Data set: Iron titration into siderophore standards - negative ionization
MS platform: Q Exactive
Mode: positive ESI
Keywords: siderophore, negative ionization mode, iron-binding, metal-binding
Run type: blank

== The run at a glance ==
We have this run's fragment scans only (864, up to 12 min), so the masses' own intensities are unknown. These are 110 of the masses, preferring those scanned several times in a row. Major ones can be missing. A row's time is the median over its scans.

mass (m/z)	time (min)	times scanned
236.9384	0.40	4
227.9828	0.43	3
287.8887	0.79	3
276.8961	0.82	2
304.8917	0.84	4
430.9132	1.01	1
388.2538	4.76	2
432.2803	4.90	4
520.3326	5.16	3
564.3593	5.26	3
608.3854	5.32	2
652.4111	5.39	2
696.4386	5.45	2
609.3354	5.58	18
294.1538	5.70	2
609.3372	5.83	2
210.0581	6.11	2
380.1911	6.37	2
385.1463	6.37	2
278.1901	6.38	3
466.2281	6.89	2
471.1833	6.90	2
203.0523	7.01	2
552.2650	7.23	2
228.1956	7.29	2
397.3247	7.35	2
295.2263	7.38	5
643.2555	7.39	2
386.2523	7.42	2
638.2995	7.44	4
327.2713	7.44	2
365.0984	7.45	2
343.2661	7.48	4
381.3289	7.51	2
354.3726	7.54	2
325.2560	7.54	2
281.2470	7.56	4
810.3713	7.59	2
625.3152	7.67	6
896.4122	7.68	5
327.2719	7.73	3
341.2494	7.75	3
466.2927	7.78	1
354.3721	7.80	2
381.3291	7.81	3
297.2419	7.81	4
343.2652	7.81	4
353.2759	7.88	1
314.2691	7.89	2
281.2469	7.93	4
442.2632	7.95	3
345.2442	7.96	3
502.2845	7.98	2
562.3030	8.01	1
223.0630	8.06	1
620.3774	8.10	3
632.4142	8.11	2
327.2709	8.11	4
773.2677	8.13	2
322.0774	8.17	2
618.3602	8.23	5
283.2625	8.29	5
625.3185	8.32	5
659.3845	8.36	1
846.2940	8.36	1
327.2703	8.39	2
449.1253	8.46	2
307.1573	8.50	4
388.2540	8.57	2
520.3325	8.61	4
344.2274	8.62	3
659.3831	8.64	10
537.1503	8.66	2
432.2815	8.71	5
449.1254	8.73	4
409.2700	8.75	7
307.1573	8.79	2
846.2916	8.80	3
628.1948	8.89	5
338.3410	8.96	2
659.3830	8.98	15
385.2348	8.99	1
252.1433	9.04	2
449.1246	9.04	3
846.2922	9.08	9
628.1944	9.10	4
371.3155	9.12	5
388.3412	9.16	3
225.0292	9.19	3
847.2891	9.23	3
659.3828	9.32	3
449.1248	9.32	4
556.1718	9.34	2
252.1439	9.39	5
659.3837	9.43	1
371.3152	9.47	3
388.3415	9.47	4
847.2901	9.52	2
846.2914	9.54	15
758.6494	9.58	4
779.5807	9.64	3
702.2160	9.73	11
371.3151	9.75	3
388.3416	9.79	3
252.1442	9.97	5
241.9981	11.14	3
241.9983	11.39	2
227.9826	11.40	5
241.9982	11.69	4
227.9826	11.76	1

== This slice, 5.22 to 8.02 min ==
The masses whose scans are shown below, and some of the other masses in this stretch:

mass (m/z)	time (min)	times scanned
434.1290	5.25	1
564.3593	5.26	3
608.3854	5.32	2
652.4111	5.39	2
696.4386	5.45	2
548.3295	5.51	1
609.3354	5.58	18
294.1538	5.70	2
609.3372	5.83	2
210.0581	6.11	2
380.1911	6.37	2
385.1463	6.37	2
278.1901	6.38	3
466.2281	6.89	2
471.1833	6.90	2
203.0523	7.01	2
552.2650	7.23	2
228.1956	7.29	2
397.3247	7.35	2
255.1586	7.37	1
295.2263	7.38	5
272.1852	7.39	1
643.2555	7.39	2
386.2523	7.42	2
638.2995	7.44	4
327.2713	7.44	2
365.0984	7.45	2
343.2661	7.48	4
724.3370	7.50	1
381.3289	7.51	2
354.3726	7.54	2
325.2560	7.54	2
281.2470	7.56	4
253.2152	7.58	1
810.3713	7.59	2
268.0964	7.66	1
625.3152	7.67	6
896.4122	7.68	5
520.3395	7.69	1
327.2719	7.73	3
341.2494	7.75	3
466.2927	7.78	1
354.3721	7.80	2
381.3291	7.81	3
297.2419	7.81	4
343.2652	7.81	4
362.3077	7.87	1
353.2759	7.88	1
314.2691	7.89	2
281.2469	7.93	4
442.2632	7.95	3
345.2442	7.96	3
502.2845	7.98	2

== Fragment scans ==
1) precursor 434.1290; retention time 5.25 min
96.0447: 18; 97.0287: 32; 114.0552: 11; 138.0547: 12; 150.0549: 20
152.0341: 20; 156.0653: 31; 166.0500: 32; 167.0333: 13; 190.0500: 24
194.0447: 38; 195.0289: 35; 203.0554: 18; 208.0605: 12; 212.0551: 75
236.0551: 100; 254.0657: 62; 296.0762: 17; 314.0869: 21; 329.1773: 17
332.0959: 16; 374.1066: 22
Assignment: Ion formula probably C17H24NO12+.

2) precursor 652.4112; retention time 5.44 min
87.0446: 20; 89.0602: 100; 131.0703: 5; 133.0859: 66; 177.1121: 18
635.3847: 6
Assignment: Assigned ions: 133.0859 C6H13O3+, 89.0602 C4H9O2+, 87.0446 C4H7O2+. Tentative: HO-PEG14-OH (C28H58O15, [M+NH4]+), OCCOCCOCCOCCOCCOCCOCCOCCOCCOCCOCCOCCOCCOCCO, or a close isomer.

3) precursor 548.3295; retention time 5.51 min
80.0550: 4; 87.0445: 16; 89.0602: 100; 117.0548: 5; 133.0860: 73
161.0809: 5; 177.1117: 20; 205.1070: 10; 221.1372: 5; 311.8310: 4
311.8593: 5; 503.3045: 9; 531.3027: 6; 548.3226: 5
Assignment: Likely formula C23H46O13 ([M+NH4]+, ion C23H50NO13+). Class: Carboxylic acids and derivatives.
Candidates for C23H46O13 [M+NH4]+, with the chance of each:
- O=C(O)CCOCCOCCOCCOCCOCCOCCOCCOCCOCCOCCO (20%)
- COC(=O)COCCOCCOCCOCCOCCOCCOCCOCCOCCOCCO (12%)
- O=COCCOCCOCCOCCOCCOCCOCCOCCOCCOCCOCCO (in silico) (11%)
- other (57%)

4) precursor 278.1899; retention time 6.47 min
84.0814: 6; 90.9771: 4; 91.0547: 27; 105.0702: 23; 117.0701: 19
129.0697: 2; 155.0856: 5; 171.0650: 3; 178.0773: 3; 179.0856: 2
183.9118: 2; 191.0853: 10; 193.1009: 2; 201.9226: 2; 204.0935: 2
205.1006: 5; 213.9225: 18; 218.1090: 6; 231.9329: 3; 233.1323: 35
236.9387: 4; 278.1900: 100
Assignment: Composition C20H24N+; not identified further. Class: Dibenzocycloheptenes.

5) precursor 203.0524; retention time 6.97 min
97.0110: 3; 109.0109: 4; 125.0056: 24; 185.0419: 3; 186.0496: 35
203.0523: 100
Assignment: Diphenylsulfoxide, C12H10OS, [M+H]+, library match (level 2). SMILES c1ccc(S(=O)c2ccccc2)cc1. (Benzenoids / Benzene and substituted derivatives)

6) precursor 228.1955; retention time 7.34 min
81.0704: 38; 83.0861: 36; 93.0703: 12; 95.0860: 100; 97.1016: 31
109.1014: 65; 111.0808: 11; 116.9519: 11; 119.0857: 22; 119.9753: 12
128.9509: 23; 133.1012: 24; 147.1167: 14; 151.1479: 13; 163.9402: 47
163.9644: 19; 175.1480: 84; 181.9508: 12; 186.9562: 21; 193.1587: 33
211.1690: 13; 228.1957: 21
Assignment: Assigned ions: 175.1480 C13H19+, 109.1014 C8H13+, 95.0860 C7H11+. Composition C13H26NO2+; not identified further. Class: Fatty Acyls.

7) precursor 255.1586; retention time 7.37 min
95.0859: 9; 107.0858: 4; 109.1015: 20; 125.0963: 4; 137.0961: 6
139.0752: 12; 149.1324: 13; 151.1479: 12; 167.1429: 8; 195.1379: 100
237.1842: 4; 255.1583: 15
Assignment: Fragment formulas: 195.1379 C12H19O2+, 151.1479 C11H19+, 149.1324 C11H17+, 109.1015 C8H13+. Composition C14H23O4+; not identified further.

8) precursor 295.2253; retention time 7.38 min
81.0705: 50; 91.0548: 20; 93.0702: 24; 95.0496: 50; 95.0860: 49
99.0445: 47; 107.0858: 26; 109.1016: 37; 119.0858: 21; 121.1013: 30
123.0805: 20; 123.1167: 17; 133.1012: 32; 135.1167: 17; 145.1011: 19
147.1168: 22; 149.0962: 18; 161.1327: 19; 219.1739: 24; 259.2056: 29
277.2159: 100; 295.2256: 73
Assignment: C18H30O3, [M+H]+: FA 18:3;O or an isomer (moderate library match). Belongs to fatty acid.

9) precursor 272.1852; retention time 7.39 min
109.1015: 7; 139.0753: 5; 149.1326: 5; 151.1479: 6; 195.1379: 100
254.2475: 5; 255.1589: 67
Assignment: Composition C14H26NO4+; not identified further.

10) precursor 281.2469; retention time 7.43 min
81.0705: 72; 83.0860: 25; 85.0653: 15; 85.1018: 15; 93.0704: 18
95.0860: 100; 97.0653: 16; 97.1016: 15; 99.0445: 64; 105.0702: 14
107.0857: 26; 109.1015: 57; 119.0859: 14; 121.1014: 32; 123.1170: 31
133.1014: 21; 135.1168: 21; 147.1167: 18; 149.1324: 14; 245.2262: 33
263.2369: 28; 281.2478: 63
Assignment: Composition C18H33O2+; not identified further. Class: Fatty Acyls.

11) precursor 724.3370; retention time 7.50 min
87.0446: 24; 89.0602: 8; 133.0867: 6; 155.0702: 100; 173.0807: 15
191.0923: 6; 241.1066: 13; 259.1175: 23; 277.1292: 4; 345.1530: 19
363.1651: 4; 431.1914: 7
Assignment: Assigned ions: 259.1175 C12H19O6+, 155.0702 C8H11O3+, 87.0446 C4H7O2+. Likely formula C32H50O17 ([M+NH4]+, ion C32H54NO17+). Class: Carboxylic acids and derivatives.
Candidates for C32H50O17 [M+NH4]+, with the chance of each:
- CC(O)CC(=O)OC(C)CC(=O)OC(C)CC(=O)OC(C)CC(=O)OC(C)CC(=O)OC(C)CC(=O)OC(C)CC(=O)OC(C)CC(=O)O (in silico) (24%)
- other (76%)

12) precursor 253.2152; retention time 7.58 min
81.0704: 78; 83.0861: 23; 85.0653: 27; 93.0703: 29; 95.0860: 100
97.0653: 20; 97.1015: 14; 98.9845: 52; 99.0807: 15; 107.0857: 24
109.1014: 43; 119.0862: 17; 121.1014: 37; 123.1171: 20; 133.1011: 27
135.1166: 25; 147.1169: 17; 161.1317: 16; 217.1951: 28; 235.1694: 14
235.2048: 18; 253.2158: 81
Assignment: Composition C16H29O2+; not identified further. Class: Fatty Acyls.

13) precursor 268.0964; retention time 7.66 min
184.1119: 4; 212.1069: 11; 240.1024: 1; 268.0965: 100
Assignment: Fragment formulas: 212.1069 C14H14NO+, 184.1119 C13H14N+. Composition C16H14NO3+; not identified further. Class: Coumarins and derivatives.

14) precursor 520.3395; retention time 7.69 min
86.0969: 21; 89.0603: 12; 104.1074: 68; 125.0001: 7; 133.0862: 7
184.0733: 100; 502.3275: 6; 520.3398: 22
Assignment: Lipid: LPC 18:2 (C26H50NO7P, [M+H]+).

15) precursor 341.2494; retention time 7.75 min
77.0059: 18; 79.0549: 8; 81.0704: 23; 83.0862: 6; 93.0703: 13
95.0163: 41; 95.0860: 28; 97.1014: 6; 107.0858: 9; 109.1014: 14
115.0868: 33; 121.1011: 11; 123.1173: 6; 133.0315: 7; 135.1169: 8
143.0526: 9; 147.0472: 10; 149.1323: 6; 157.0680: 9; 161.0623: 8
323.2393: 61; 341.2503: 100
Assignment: Losses from the precursor: H2O to 323.2393. Small ions: 115.0868 C5H11N2O+, 109.1014 C8H13+, 95.0860 C7H11+, 93.0703 C7H9+, 81.0704 C6H9+.

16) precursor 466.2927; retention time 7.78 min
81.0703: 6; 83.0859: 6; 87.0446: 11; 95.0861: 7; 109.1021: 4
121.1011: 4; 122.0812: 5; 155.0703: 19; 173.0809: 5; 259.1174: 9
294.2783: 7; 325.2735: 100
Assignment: Peaks explained: 325.2735 C20H37O3+, 155.0703 C8H11O3+. [M+H]+ of LPE 17:1, C22H44NO7P (rule-based lipid annotation).

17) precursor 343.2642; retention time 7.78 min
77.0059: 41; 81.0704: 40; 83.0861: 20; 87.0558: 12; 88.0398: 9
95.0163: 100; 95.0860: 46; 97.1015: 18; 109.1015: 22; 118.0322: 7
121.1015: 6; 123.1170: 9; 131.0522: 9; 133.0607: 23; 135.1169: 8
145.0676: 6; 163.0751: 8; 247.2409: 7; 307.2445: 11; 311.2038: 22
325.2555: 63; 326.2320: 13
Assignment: Fragment formulas: 325.2555 C20H37OS+, 95.0860 C7H11+, 95.0163 C2H7O2S+, 77.0059 C2H5OS+. Likely formula C20H38O2S ([M+H]+, ion C20H39O2S+).
Candidates for C20H38O2S [M+H]+, with the chance of each:
- CCCCCC=CCC=CCCCCCCCCS(=O)CCO (in silico) (18%)
- other (82%)

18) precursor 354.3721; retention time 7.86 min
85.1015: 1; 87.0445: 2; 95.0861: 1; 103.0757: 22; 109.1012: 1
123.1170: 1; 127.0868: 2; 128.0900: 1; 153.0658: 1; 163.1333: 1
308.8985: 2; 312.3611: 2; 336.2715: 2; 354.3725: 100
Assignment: Small ions: 127.0868 C6H11N2O+, 103.0757 C5H11O2+, 87.0445 C4H7O2+.

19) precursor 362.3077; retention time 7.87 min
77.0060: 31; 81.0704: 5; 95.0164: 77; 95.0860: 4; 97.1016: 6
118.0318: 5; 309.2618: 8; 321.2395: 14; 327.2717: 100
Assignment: Losses from the precursor: H2O + NH3 to 327.2717. Small ions: 97.1016 C7H13+, 81.0704 C6H9+.

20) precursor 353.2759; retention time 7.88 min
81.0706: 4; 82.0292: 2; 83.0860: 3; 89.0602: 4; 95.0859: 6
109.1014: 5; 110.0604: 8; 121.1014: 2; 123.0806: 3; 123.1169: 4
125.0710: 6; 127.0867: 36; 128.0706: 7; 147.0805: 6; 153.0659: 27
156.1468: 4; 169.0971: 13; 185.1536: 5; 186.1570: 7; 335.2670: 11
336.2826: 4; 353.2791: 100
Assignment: Losses from the precursor: H2O to 335.2670. Small ions: 127.0867 C6H11N2O+, 125.0710 C6H9N2O+, 110.0604 C6H8NO+, 109.1014 C8H13+, 95.0859 C7H11+.

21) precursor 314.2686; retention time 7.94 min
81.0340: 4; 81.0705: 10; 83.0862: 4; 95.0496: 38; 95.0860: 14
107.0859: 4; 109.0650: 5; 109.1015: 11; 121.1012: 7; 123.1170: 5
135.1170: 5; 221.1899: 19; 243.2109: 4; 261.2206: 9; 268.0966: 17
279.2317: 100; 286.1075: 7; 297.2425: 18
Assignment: Likely formula C18H32O3 ([M+NH4]+, ion C18H36NO3+).
Candidates for C18H32O3 [M+NH4]+, with the chance of each:
- CCCCCCCCCCC(=O)CCC(=O)CCC(C)=O (in silico) (4%)
- octadecane-3,6,9-trione, CCCCCCCCCC(=O)CCC(=O)CCC(=O)CC (3%)
- 15,15-dimethylhexadecane-2,5,13-trione, CC(=O)CCC(=O)CCCCCCCC(=O)CC(C)(C)C (3%)
- other (90%)

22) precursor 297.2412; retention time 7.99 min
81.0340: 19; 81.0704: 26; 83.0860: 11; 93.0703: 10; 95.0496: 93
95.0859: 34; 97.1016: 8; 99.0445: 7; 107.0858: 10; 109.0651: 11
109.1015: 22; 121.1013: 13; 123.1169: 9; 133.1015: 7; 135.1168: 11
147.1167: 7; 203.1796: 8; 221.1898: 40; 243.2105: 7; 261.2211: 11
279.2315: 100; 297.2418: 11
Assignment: Composition C18H33O3+; not identified further.

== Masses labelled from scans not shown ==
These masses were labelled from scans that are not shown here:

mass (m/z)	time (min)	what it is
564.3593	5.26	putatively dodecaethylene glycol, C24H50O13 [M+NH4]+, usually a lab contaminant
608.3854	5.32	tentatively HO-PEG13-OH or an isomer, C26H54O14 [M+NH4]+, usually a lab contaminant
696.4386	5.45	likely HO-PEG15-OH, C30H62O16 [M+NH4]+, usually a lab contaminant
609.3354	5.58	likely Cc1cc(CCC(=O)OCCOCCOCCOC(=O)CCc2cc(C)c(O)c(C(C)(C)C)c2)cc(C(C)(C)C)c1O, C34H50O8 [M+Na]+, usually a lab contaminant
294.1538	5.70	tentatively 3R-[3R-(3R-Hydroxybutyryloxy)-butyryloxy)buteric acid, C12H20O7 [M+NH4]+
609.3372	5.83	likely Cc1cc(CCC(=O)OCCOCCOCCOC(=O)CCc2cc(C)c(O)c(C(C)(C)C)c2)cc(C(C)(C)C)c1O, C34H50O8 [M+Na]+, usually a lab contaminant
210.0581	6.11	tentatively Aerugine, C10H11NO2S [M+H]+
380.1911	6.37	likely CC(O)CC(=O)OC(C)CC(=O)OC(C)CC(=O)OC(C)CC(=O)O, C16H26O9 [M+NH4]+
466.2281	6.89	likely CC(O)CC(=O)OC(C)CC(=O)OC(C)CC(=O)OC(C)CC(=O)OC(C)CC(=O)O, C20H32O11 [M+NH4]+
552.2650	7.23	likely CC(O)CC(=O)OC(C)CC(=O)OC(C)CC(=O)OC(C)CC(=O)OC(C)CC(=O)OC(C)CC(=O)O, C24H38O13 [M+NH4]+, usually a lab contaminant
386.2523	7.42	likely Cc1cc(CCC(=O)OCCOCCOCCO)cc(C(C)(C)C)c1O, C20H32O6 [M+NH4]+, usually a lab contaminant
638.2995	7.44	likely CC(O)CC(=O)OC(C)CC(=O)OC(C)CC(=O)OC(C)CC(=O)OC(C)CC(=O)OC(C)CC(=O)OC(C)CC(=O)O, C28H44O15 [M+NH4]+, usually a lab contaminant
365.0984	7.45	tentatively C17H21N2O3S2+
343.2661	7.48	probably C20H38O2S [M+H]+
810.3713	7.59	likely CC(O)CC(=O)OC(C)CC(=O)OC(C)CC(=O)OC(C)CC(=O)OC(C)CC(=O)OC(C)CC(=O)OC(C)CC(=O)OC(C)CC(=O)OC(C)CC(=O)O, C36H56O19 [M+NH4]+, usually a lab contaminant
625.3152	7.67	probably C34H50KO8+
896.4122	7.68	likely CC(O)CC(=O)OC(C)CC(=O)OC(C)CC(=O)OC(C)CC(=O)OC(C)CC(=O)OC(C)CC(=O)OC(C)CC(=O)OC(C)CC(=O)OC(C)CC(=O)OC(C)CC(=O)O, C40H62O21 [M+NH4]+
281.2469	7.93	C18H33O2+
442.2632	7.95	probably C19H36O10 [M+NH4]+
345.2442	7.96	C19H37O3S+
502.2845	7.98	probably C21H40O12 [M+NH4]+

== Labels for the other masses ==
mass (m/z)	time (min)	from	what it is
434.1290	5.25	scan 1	tentatively C17H24NO12+
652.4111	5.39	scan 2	tentatively HO-PEG14-OH or an isomer, C28H58O15 [M+NH4]+, usually a lab contaminant
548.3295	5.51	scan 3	probably C23H46O13 [M+NH4]+
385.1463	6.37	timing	probably [M+Na]+ of the molecule that gives 380.1911 (C16H26O9)
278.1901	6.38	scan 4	C20H24N+
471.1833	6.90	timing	probably [M+Na]+ of the molecule that gives 466.2281 (C20H32O11)
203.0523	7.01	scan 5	putatively Diphenylsulfoxide, C12H10OS [M+H]+, usually a lab contaminant
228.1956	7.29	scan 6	C13H26NO2+
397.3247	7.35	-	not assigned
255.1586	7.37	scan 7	C14H23O4+
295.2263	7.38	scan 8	tentatively FA 18:3;O or an isomer, C18H30O3 [M+H]+
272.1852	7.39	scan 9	C14H26NO4+
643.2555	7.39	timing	probably [M+Na]+ of the molecule that gives 638.2995 (C28H44O15), usually a lab contaminant
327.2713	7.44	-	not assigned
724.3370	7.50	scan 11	probably C32H50O17 [M+NH4]+
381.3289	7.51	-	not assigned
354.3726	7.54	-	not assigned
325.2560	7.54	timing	probably [M+H-H2O]+ of the molecule that gives 343.2661 (C20H38O2S)
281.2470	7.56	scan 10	C18H33O2+
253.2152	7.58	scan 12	C16H29O2+
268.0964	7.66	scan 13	C16H14NO3+
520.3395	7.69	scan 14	LPC 18:2, C26H50NO7P [M+H]+
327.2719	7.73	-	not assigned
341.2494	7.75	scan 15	not assigned
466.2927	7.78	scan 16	LPE 17:1, C22H44NO7P [M+H]+
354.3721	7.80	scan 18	not assigned
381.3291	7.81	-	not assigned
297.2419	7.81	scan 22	C18H33O3+
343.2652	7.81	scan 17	probably C20H38O2S [M+H]+
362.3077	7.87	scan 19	not assigned
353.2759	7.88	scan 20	not assigned
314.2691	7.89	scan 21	probably C18H32O3 [M+NH4]+

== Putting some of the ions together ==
- At 6.37 min, 2 masses probably come from one molecule, likely CC(O)CC(=O)OC(C)CC(=O)OC(C)CC(=O)OC(C)CC(=O)O (C16H26O9): 380.1911 [M+NH4]+ and 385.1463 [M+Na]+.
- At 6.89 min, 2 masses probably come from one molecule, likely CC(O)CC(=O)OC(C)CC(=O)OC(C)CC(=O)OC(C)CC(=O)OC(C)CC(=O)O (C20H32O11): 466.2281 [M+NH4]+ and 471.1833 [M+Na]+.
- At 7.44 min, 2 masses probably come from one molecule, likely CC(O)CC(=O)OC(C)CC(=O)OC(C)CC(=O)OC(C)CC(=O)OC(C)CC(=O)OC(C)CC(=O)OC(C)CC(=O)O (C28H44O15), usually a lab contaminant: 638.2995 [M+NH4]+ and 643.2555 [M+Na]+.
- At 7.48 min, 2 masses probably come from one molecule, C20H38O2S: 343.2661 [M+H]+ and 325.2560 [M+H-H2O]+.